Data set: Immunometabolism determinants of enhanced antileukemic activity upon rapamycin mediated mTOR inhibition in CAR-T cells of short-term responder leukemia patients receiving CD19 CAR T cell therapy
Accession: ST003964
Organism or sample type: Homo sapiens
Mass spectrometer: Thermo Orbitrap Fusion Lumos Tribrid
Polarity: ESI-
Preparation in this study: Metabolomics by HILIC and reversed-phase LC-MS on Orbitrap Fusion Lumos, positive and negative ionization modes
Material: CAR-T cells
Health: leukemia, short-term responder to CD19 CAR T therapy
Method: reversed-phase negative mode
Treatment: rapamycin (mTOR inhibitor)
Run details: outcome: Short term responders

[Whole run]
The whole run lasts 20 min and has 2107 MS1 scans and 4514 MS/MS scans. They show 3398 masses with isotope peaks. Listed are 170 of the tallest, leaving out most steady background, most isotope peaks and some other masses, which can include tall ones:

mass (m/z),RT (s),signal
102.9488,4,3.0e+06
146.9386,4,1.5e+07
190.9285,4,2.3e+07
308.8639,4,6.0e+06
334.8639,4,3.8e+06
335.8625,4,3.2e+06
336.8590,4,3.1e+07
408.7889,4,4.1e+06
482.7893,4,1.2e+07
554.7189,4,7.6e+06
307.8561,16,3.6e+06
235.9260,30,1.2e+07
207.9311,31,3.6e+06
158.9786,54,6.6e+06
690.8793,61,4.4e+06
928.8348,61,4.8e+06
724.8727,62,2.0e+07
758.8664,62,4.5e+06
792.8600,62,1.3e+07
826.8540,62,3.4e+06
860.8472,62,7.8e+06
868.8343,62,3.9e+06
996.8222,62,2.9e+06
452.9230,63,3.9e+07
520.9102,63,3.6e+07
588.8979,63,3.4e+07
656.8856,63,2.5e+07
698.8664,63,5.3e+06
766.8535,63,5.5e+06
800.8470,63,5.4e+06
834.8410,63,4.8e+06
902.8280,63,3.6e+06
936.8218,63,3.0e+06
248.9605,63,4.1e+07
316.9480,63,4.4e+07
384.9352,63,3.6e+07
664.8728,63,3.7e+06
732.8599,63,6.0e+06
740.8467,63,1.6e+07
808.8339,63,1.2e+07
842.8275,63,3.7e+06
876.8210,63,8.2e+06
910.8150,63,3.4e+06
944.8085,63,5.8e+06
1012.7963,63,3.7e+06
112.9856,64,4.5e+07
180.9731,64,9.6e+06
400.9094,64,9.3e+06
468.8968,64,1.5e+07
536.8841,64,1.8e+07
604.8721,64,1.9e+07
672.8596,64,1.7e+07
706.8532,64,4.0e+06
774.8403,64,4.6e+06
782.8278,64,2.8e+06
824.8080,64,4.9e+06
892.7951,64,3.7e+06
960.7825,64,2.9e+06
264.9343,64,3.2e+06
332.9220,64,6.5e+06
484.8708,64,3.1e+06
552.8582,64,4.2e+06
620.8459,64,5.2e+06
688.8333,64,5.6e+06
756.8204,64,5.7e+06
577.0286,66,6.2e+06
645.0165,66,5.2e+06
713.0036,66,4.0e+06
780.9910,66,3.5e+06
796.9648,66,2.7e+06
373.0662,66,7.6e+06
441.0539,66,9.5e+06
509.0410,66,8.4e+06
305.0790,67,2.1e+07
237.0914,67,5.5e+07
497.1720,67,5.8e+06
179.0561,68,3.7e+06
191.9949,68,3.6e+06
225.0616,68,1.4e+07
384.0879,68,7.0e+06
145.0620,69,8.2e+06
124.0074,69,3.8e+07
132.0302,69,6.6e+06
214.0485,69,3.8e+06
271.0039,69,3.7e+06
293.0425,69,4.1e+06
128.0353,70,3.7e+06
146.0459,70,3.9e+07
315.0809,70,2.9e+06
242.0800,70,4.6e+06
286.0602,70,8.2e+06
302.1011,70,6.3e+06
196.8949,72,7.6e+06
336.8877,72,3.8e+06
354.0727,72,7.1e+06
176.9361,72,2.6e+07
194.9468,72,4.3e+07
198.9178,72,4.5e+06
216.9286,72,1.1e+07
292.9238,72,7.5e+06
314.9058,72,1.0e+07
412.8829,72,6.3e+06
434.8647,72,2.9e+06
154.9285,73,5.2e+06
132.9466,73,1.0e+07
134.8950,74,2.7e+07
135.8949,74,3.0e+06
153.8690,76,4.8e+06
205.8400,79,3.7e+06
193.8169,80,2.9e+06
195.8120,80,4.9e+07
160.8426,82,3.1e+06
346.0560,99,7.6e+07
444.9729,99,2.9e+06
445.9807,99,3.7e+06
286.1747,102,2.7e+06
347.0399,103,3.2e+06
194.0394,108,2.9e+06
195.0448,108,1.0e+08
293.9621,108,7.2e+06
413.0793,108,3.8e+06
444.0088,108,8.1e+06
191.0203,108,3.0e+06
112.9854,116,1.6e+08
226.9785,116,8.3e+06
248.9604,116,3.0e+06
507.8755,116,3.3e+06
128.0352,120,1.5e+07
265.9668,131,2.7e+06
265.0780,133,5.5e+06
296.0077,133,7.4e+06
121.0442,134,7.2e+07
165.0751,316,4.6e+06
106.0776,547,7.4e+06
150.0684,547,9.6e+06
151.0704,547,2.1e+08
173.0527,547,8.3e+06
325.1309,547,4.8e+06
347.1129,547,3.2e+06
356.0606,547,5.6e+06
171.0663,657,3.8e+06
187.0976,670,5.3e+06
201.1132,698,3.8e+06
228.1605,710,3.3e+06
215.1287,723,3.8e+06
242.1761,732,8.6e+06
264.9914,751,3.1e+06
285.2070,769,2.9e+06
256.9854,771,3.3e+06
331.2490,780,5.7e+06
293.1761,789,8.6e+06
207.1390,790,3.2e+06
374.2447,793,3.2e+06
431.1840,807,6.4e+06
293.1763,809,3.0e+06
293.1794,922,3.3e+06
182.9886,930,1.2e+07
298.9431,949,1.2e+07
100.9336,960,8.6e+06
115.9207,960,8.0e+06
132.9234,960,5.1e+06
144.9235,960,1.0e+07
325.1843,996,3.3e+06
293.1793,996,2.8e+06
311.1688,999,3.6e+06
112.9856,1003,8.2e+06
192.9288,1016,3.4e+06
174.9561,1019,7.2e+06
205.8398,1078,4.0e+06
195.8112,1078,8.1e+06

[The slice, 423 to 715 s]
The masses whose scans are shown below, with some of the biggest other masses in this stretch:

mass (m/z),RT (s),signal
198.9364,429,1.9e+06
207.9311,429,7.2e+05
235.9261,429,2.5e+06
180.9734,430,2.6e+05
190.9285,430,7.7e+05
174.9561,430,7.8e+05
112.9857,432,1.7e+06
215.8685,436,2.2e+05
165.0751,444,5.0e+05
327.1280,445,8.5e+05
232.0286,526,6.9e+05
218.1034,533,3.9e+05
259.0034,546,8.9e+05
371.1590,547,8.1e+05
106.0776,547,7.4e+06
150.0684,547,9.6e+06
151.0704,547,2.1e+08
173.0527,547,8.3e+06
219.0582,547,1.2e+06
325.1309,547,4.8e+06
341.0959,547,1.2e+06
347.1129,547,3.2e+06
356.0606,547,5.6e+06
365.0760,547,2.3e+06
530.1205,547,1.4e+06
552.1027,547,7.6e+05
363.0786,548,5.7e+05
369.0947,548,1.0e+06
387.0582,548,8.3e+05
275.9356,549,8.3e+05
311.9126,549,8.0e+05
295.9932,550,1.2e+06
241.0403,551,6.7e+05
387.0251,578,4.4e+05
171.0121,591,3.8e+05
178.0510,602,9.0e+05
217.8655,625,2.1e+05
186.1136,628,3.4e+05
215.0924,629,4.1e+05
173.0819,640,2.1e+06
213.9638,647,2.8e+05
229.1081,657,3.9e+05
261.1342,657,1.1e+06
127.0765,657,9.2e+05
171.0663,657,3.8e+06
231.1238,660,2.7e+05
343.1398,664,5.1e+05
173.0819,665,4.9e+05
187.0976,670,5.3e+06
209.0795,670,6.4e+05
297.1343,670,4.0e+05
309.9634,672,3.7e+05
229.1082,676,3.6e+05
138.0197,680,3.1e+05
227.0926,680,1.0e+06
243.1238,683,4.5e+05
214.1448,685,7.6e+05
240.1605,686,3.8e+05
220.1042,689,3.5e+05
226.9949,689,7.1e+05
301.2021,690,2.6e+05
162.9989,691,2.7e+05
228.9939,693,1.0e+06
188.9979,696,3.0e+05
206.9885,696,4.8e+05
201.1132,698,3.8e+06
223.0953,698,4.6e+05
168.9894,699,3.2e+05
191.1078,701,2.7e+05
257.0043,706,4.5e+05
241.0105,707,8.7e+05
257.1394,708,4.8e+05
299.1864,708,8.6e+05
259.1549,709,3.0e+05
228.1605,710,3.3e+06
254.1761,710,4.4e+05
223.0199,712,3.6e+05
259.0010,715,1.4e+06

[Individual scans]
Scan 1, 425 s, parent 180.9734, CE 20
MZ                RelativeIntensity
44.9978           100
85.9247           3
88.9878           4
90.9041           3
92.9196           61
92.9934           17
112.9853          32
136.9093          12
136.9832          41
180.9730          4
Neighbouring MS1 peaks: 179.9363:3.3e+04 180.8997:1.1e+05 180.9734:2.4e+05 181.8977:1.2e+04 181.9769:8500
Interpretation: Reads as inorganic or metal-containing ion. Estimated probability 0.80.

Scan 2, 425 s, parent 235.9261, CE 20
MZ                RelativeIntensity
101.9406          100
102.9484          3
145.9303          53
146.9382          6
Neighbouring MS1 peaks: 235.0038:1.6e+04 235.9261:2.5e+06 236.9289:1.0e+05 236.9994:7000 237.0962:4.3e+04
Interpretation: Reads as inorganic or metal-containing ion. Estimated probability 0.80.

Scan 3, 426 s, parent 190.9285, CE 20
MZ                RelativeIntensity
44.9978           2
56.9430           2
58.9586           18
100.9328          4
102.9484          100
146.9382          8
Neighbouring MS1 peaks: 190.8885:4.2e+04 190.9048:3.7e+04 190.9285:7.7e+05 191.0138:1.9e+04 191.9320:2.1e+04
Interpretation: Reads as inorganic or metal-containing ion. Estimated probability 0.80.

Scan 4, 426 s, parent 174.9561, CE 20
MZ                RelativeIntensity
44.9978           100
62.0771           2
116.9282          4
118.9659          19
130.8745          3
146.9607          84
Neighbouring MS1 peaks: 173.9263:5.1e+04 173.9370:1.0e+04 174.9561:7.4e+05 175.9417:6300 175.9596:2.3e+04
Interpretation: Reads as inorganic or metal-containing ion. Estimated probability 0.80.

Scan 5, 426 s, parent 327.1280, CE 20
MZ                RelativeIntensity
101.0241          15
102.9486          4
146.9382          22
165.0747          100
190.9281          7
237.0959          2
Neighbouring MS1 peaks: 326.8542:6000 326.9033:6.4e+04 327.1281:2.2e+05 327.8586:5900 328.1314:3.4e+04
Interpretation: Neutral losses: C6H10O5 to 165.0747.

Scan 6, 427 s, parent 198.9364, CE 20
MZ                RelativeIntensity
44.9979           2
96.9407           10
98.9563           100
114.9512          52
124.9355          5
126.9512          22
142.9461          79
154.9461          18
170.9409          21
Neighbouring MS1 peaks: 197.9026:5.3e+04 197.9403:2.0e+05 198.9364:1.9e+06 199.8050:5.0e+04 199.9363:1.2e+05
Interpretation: Reads as inorganic or metal-containing ion. Estimated probability 0.80.

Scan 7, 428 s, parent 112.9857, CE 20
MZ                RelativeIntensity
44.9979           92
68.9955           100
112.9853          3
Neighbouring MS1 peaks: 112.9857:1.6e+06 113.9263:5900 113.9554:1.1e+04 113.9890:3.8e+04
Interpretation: Likely Trifluoroacetic acid, O=C(O)C(F)(F)F (C2HF3O2, [M-H]-). Estimated probability 0.81. Class: Carboxylic acids and derivatives.
Assigned peaks:
  112.9853: C2F3O2- (precursor)
  68.9955: CF3- (CO2 lost)
Ranked candidates for C2HF3O2 [M-H]-:
  Trifluoroacetic acid, O=C(O)C(F)(F)F 0.81
  none of these 0.19

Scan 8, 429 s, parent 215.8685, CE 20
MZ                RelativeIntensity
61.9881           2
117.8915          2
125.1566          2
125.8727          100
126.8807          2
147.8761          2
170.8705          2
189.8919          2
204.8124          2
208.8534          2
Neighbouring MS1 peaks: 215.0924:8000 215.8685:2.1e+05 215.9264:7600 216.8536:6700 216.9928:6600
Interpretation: Reads as inorganic or metal-containing ion. Estimated probability 0.80.

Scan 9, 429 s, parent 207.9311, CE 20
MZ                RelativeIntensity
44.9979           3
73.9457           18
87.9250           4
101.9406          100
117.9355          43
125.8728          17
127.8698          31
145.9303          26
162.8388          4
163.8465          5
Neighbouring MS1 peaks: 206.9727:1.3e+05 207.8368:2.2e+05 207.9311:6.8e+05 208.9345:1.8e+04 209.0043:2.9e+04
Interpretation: Reads as inorganic or metal-containing ion. Estimated probability 0.80.

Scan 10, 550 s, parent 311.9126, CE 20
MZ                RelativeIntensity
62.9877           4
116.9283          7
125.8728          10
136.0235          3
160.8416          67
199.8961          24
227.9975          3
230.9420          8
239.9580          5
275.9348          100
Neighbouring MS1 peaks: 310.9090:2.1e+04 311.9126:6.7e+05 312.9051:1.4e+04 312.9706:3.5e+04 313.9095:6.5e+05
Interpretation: Reads as inorganic or metal-containing ion. Estimated probability 0.80.

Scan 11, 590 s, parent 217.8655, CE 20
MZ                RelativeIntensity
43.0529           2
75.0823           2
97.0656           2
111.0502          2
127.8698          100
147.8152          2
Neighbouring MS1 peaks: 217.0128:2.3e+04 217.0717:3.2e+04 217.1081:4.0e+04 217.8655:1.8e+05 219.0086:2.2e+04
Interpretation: Reads as inorganic or metal-containing ion. Estimated probability 0.65.

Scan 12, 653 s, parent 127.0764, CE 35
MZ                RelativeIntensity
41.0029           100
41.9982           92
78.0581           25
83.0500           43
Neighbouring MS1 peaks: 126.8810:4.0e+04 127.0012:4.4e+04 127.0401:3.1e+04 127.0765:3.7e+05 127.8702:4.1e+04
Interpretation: The ion is C7H11O2-. Estimated probability 0.99.
Assigned peaks:
  83.0500: C5H7O- (C2H4O lost)
  41.0029: C2HO- (C5H10O lost)
Ranked candidates for C7H12O2 [M-H]-:
  2-heptenoic acid, CCCCC=CC(=O)O 0.14
  Cyclohexanecarboxylic acid, O=C(O)C1CCCCC1 0.08
  3-Methyl-2-hexenoic acid, CCCC(C)=CC(=O)O 0.05
  2,4-Dimethyl-2-pentenoic acid, CC(=CC(C)C)C(=O)O 0.03
  none of these 0.70

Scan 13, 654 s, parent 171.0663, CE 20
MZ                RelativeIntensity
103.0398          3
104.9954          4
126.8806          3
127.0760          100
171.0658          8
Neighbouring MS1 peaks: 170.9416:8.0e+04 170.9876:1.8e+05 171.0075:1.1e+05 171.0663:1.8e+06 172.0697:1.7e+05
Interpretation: Likely formula C8H12O4 ([M-H]-, ion C8H11O4-). Estimated probability 0.99.
Assigned peaks:
  171.0658: C8H11O4- (precursor)
  127.0760: C7H11O2- (CO2 lost)
Ranked candidates for C8H12O4 [M-H]-:
  1,4-Cyclohexanedicarboxylic acid, O=C(O)C1CCC(C(=O)O)CC1 0.31
  1,3-Cyclohexanedicarboxylic acid, O=C(O)C1CCCC(C(=O)O)C1 0.06
  cyclohexane-1,1-dicarboxylic acid, O=C(O)C1(C(=O)O)CCCCC1 0.05
  1,2-Cyclohexanedicarboxylic acid, O=C(O)C1CCCCC1C(=O)O 0.04
  none of these 0.54

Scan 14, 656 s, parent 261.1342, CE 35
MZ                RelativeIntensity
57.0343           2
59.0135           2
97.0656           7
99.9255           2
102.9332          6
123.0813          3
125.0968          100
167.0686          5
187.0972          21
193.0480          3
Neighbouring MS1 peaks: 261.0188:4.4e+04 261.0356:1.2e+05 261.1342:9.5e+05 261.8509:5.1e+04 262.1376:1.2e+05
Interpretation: The ion is C12H21O6-. Estimated probability 1.00. Class: Hydroxy acids and derivatives.
Assigned peaks:
  187.0972: C9H15O4- (C3H6O2 lost)
  125.0968: C8H13O- (C4H8O5 lost)
  97.0656: C6H9O- (C6H12O5 lost)

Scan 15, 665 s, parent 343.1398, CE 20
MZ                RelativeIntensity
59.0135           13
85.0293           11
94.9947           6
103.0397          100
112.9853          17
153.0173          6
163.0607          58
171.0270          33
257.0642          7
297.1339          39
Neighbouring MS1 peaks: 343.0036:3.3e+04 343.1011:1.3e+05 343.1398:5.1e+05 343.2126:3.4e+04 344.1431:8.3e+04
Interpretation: The ion is C16H23O8-. Estimated probability 0.98.
Assigned peaks:
  297.1339: C15H21O6- (CH2O2 lost)
  163.0607: C6H11O5- (C10H12O3 lost)
  103.0397: C4H7O3-
  85.0293: C4H5O2-
  59.0135: C2H3O2-

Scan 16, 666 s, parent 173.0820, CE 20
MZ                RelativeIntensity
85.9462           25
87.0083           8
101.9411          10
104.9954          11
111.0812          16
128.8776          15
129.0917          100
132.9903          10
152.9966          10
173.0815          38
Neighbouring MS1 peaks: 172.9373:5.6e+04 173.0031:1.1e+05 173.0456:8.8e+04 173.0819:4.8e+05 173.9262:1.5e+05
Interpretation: The ion is C8H13O4-. Estimated probability 1.00. Class: Fatty Acyls.
Assigned peaks:
  173.0815: C8H13O4- (precursor)
  129.0917: C7H13O2- (CO2 lost)
  111.0812: C7H11O- (CH2O3 lost)
  87.0083: C3H3O3- (C5H10O lost)

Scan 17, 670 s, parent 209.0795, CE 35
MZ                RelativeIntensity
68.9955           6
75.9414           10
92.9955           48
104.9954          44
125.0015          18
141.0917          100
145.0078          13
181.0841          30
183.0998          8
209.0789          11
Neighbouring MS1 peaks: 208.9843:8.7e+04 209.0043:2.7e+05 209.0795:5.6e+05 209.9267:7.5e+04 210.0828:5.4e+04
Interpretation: The ion is C9H14NaO4-. Another ion of the same compound would help confirm this. Estimated probability 0.98.
Assigned peaks:
  209.0789: C9H14NaO4- (precursor)
  181.0841: C8H14NaO3- (CO lost)
  141.0917: C8H13O2- (CHNaO2 lost)
  104.9954: C4H2NaO2- (C5H12O2 lost)
  92.9955: C3H2NaO2- (C6H12O2 lost)
  68.9955: CH2NaO2- (C8H12O2 lost)

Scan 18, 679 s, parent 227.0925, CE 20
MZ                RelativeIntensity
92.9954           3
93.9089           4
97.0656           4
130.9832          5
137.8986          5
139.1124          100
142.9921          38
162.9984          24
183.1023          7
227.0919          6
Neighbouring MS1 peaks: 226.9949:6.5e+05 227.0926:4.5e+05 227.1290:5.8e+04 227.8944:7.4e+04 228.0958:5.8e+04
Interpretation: Likely formula C11H16O5 ([M-H]-, ion C11H15O5-). Estimated probability 0.98.
Assigned peaks:
  227.0919: C11H15O5- (precursor)
  183.1023: C10H15O3- (CO2 lost)
  139.1124: C9H15O- (C2O4 lost)
Ranked candidates for C11H16O5 [M-H]-:
  CC1=CC(=O)OC1(O)CCC(C)CC(=O)O 0.07
  none of these 0.93

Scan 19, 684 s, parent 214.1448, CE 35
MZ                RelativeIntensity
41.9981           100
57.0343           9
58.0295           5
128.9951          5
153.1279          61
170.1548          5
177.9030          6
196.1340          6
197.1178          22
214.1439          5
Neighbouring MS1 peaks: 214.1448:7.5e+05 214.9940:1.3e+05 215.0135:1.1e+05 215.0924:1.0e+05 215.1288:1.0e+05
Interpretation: Likely formula C11H21NO3 ([M-H]-, ion C11H20NO3-). Estimated probability 0.99. Class: Fatty Acyls.
Assigned peaks:
  214.1439: C11H20NO3- (precursor)
  197.1178: C11H17O3- (NH3 lost)
  196.1340: C11H18NO2- (H2O lost)
  170.1548: C10H20NO- (CO2 lost)
  153.1279: C10H17O- (CH3NO2 lost)
  58.0295: C2H4NO- (C9H16O2 lost)
  57.0343: C3H5O- (C8H15NO2 lost)
  41.9981: CNO- (C10H20O2 lost)
Ranked candidates for C11H21NO3 [M-H]-:
  11-amino-11-oxoundecanoic acid, NC(=O)CCCCCCCCCC(=O)O (in silico) 0.15
  N-hydroxy-10-oxoundecanamide, CC(=O)CCCCCCCCC(=O)NO 0.04
  none of these 0.81

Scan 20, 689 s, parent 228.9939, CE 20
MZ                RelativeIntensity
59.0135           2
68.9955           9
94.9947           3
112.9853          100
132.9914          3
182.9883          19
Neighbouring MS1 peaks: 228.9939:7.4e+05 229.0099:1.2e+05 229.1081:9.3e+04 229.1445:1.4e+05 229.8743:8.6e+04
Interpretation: The ion is C4H3F6O4-. Estimated probability 0.99. Class: Organooxygen compounds.
Assigned peaks:
  182.9883: C3HF6O2- (CH2O2 lost)
  112.9853: C2F3O2- (C2H3F3O2 lost)
  68.9955: CF3- (C3H3F3O4 lost)

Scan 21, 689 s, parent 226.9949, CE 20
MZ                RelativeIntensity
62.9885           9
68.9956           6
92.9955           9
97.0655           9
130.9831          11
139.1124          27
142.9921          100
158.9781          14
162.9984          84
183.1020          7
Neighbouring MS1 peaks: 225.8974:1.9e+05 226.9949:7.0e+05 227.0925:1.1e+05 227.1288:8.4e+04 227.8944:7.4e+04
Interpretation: The ion is C5H2F7O2-. Estimated probability 0.99.
Assigned peaks:
  162.9984: C4HF6- (CHFO2 lost)
  142.9921: C4F5- (CH2F2O2 lost)
  92.9955: C3F3- (C2H2F4O2 lost)
  68.9956: CF3- (C4H2F4O2 lost)
  62.9885: CFO2- (C4H2F6 lost)

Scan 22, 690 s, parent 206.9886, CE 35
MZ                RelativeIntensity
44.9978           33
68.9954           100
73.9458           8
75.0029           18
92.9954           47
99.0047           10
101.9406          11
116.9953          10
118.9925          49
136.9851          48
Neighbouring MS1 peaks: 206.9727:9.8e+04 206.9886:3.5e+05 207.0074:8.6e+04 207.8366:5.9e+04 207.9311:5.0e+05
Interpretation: The ion is C5HF6O2-. Estimated probability 0.96.
Assigned peaks:
  136.9851: C4F3O2- (CHF3 lost)
  118.9925: C2F5- (C3HFO2 lost)
  116.9953: C5F3-
  99.0047: C5HF2-
  92.9954: C3F3- (C2HF3O2 lost)
  68.9954: CF3- (C4HF3O2 lost)
  44.9978: CHO2- (C4F6 lost)

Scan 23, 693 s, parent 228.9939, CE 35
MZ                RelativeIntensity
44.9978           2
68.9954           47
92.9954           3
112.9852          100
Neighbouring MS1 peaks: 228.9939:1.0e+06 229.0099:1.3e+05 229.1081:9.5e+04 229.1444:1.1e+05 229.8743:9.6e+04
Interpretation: The ion is C4H3F6O4-. Estimated probability 0.99. Class: Organooxygen compounds.
Assigned peaks:
  112.9852: C2F3O2- (C2H3F3O2 lost)
  68.9954: CF3- (C3H3F3O4 lost)

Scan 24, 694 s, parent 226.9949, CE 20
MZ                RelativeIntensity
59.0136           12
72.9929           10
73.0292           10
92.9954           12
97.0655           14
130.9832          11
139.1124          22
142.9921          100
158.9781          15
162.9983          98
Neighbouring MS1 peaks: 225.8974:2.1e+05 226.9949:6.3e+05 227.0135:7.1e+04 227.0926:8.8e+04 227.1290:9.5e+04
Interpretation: The ion is C5H2F7O2-. Estimated probability 0.99.
Assigned peaks:
  162.9983: C4HF6- (CHFO2 lost)
  142.9921: C4F5- (CH2F2O2 lost)
  92.9954: C3F3- (C2H2F4O2 lost)

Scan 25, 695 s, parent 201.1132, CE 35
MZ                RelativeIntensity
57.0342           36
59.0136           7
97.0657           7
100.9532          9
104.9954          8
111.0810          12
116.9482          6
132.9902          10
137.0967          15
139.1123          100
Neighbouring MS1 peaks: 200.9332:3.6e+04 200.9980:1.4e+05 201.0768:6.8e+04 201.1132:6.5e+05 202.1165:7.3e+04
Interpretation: Likely formula C10H18O4 ([M-H]-, ion C10H17O4-). Estimated probability 0.97. Class: Fatty Acyls.
Assigned peaks:
  139.1123: C9H15O- (CH2O3 lost)
  137.0967: C9H13O- (CH2O2 + H2O lost)
  111.0810: C7H11O- (C3H6O3 lost)
  97.0657: C6H9O- (C4H8O3 lost)
  59.0136: C2H3O2- (C8H14O2 lost)
  57.0342: C3H5O- (C7H12O3 lost)

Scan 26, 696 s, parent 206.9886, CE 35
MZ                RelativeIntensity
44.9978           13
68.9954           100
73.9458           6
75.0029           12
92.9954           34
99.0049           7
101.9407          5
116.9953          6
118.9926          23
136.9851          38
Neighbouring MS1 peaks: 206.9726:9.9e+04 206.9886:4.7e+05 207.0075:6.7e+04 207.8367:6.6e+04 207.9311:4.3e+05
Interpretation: The ion is C5HF6O2-. Estimated probability 0.96.
Assigned peaks:
  136.9851: C4F3O2- (CHF3 lost)
  118.9926: C2F5- (C3HFO2 lost)
  116.9953: C5F3-
  99.0049: C5HF2-
  92.9954: C3F3- (C2HF3O2 lost)
  68.9954: CF3- (C4HF3O2 lost)
  44.9978: CHO2- (C4F6 lost)

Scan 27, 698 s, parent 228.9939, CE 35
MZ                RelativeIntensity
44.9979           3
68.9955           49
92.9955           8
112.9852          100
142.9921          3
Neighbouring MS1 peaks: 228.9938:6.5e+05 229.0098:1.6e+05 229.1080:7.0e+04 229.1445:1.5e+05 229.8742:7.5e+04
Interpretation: The ion is C4H3F6O4-. Estimated probability 0.99. Class: Organooxygen compounds.
Assigned peaks:
  112.9852: C2F3O2- (C2H3F3O2 lost)
  92.9955: C3F3-
  68.9955: CF3- (C3H3F3O4 lost)

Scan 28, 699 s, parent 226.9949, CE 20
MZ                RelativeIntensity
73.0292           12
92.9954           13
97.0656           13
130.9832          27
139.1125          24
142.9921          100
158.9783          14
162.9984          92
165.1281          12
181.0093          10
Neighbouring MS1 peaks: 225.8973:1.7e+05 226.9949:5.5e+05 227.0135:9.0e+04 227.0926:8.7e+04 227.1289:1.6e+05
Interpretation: The ion is C5H2F7O2-. Estimated probability 0.99.
Assigned peaks:
  162.9984: C4HF6- (CHFO2 lost)
  142.9921: C4F5- (CH2F2O2 lost)
  92.9954: C3F3- (C2H2F4O2 lost)

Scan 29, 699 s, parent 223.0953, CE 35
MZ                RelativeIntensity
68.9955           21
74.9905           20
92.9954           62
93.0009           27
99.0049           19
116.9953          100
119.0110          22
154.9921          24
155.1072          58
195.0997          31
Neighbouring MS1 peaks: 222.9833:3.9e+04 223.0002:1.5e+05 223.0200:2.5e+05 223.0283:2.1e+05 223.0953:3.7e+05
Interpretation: Elutes with scan 25, and the two masses fit one molecule, C10H18O4, as [M-H]- there and [M+Na-2H]- here. That would make the ion C10H16NaO4-.
Assigned peaks:
  195.0997: C9H16NaO3- (CO lost)
  155.1072: C9H15O2- (CHNaO2 lost)
  119.0110: C5H4NaO2- (C5H12O2 lost)
  92.9954: C3H2NaO2- (C7H14O2 lost)
  68.9955: CH2NaO2- (C9H14O2 lost)

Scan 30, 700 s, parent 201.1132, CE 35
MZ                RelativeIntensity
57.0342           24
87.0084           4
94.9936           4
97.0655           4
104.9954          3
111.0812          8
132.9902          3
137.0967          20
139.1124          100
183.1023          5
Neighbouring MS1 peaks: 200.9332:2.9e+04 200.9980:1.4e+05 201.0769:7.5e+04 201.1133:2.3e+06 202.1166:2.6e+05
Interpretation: Likely formula C10H18O4 ([M-H]-, ion C10H17O4-). Estimated probability 0.97. Class: Fatty Acyls.
Assigned peaks:
  183.1023: C10H15O3- (H2O lost)
  139.1124: C9H15O- (CH2O3 lost)
  137.0967: C9H13O- (CH2O2 + H2O lost)
  111.0812: C7H11O- (C3H6O3 lost)
  57.0342: C3H5O- (C7H12O3 lost)

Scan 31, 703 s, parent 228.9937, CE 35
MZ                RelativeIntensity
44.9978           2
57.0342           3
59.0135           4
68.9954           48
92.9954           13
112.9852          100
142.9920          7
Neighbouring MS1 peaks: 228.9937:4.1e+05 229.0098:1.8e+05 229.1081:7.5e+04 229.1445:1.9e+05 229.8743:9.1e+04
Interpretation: The ion is C4H3F6O4-. Estimated probability 0.99. Class: Organooxygen compounds.
Assigned peaks:
  142.9920: C4F5-
  112.9852: C2F3O2- (C2H3F3O2 lost)
  92.9954: C3F3-
  68.9954: CF3- (C3H3F3O4 lost)

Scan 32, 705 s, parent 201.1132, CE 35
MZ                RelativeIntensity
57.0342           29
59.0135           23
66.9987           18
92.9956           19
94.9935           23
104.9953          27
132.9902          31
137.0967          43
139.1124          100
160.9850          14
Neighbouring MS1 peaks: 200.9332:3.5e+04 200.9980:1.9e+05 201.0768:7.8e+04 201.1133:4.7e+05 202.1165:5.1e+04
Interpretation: Likely formula C10H18O4 ([M-H]-, ion C10H17O4-). Estimated probability 0.94. Class: Fatty Acyls.
Assigned peaks:
  139.1124: C9H15O- (CH2O3 lost)
  137.0967: C9H13O- (CH2O2 + H2O lost)
  59.0135: C2H3O2- (C8H14O2 lost)
  57.0342: C3H5O- (C7H12O3 lost)

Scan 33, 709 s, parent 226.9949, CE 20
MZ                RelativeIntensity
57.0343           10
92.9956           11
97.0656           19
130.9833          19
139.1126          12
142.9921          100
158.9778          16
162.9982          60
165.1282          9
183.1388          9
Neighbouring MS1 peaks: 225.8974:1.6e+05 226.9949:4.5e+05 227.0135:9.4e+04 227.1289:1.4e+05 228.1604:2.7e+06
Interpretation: The ion is C5H2F7O2-. Estimated probability 0.99.
Assigned peaks:
  162.9982: C4HF6- (CHFO2 lost)
  142.9921: C4F5- (CH2F2O2 lost)
  92.9956: C3F3- (C2H2F4O2 lost)

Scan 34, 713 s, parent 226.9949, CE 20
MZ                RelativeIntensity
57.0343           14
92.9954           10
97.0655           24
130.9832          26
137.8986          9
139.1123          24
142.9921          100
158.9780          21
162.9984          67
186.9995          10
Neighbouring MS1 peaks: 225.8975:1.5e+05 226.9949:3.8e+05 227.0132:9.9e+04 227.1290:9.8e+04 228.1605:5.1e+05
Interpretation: The ion is C5H2F7O2-. Estimated probability 0.99.
Assigned peaks:
  162.9984: C4HF6- (CHFO2 lost)
  142.9921: C4F5- (CH2F2O2 lost)
  92.9954: C3F3- (C2H2F4O2 lost)

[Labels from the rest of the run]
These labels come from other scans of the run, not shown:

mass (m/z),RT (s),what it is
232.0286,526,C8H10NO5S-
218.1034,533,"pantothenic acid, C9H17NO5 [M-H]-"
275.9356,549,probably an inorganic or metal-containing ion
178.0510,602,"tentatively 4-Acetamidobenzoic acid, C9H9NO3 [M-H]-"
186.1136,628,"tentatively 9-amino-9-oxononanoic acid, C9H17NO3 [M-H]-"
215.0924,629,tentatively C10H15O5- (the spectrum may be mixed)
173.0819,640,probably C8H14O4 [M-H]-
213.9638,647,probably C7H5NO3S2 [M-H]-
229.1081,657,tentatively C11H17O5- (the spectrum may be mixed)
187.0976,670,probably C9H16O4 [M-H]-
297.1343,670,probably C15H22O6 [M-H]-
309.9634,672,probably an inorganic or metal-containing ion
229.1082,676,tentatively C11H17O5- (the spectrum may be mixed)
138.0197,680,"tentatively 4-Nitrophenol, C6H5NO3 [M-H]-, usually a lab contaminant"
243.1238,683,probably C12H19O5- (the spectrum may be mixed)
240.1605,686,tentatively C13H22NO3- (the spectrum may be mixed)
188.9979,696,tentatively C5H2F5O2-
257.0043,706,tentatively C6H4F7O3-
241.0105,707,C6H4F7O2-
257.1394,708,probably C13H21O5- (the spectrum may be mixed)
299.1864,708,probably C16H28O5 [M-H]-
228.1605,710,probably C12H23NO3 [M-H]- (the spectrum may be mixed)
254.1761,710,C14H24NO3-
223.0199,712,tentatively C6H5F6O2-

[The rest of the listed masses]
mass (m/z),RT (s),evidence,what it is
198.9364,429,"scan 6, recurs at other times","probably an inorganic or metal-containing ion (perhaps background, or a peak's tail)"
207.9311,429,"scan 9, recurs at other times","probably an inorganic or metal-containing ion (perhaps background, or a peak's tail)"
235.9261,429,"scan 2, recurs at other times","probably an inorganic or metal-containing ion (perhaps background, or a peak's tail)"
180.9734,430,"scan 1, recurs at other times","probably an inorganic or metal-containing ion (perhaps background, or a peak's tail)"
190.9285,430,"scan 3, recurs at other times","probably an inorganic or metal-containing ion (perhaps background, or a peak's tail)"
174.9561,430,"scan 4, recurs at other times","probably an inorganic or metal-containing ion (perhaps background, or a peak's tail)"
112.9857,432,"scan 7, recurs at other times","likely Trifluoroacetic acid, C2HF3O2 [M-H]-, usually a lab contaminant (perhaps background, or a peak's tail)"
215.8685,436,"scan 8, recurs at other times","probably an inorganic or metal-containing ion (perhaps background, or a peak's tail)"
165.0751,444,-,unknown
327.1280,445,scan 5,unknown
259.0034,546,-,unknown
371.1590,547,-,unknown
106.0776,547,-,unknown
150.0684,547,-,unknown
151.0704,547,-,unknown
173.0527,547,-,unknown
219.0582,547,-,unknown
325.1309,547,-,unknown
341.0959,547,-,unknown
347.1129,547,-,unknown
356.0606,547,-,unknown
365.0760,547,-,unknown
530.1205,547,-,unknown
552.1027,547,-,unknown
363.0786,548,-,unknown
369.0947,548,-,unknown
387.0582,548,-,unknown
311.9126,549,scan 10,probably an inorganic or metal-containing ion
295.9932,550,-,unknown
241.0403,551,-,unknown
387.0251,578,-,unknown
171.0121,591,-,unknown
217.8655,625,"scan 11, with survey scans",probably an isotope peak of 215.8684
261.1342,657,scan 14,C12H21O6-
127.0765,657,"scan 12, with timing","C7H11O2-, probably an in-source fragment of the molecule that gives 171.0663 (C8H12O4)"
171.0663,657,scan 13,probably C8H12O4 [M-H]-
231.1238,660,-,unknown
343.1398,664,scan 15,C16H23O8-
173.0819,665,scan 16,C8H13O4-
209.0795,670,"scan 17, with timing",probably [M+Na-2H]- of the molecule that gives 187.0976 (C9H16O4)
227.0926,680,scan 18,probably C11H16O5 [M-H]-
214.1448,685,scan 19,probably C11H21NO3 [M-H]-
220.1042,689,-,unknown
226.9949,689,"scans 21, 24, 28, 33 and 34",C5H2F7O2-
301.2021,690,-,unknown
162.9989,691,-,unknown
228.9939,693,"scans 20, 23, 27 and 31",C4H3F6O4-
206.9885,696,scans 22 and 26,C5HF6O2-
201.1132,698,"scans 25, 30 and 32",probably C10H18O4 [M-H]-
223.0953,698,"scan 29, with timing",probably [M+Na-2H]- of the molecule that gives 201.1132 (C10H18O4)
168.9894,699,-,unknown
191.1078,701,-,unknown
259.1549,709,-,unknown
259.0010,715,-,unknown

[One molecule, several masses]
- At 657 s, 2 masses probably come from one molecule, C8H12O4: 171.0663 [M-H]- and 127.0765 fragment.
- At 670 s, 2 masses probably come from one molecule, C9H16O4: 187.0976 [M-H]- and 209.0795 [M+Na-2H]-.
- At 698 s, 2 masses probably come from one molecule, C10H18O4: 201.1132 [M-H]- and 223.0953 [M+Na-2H]-.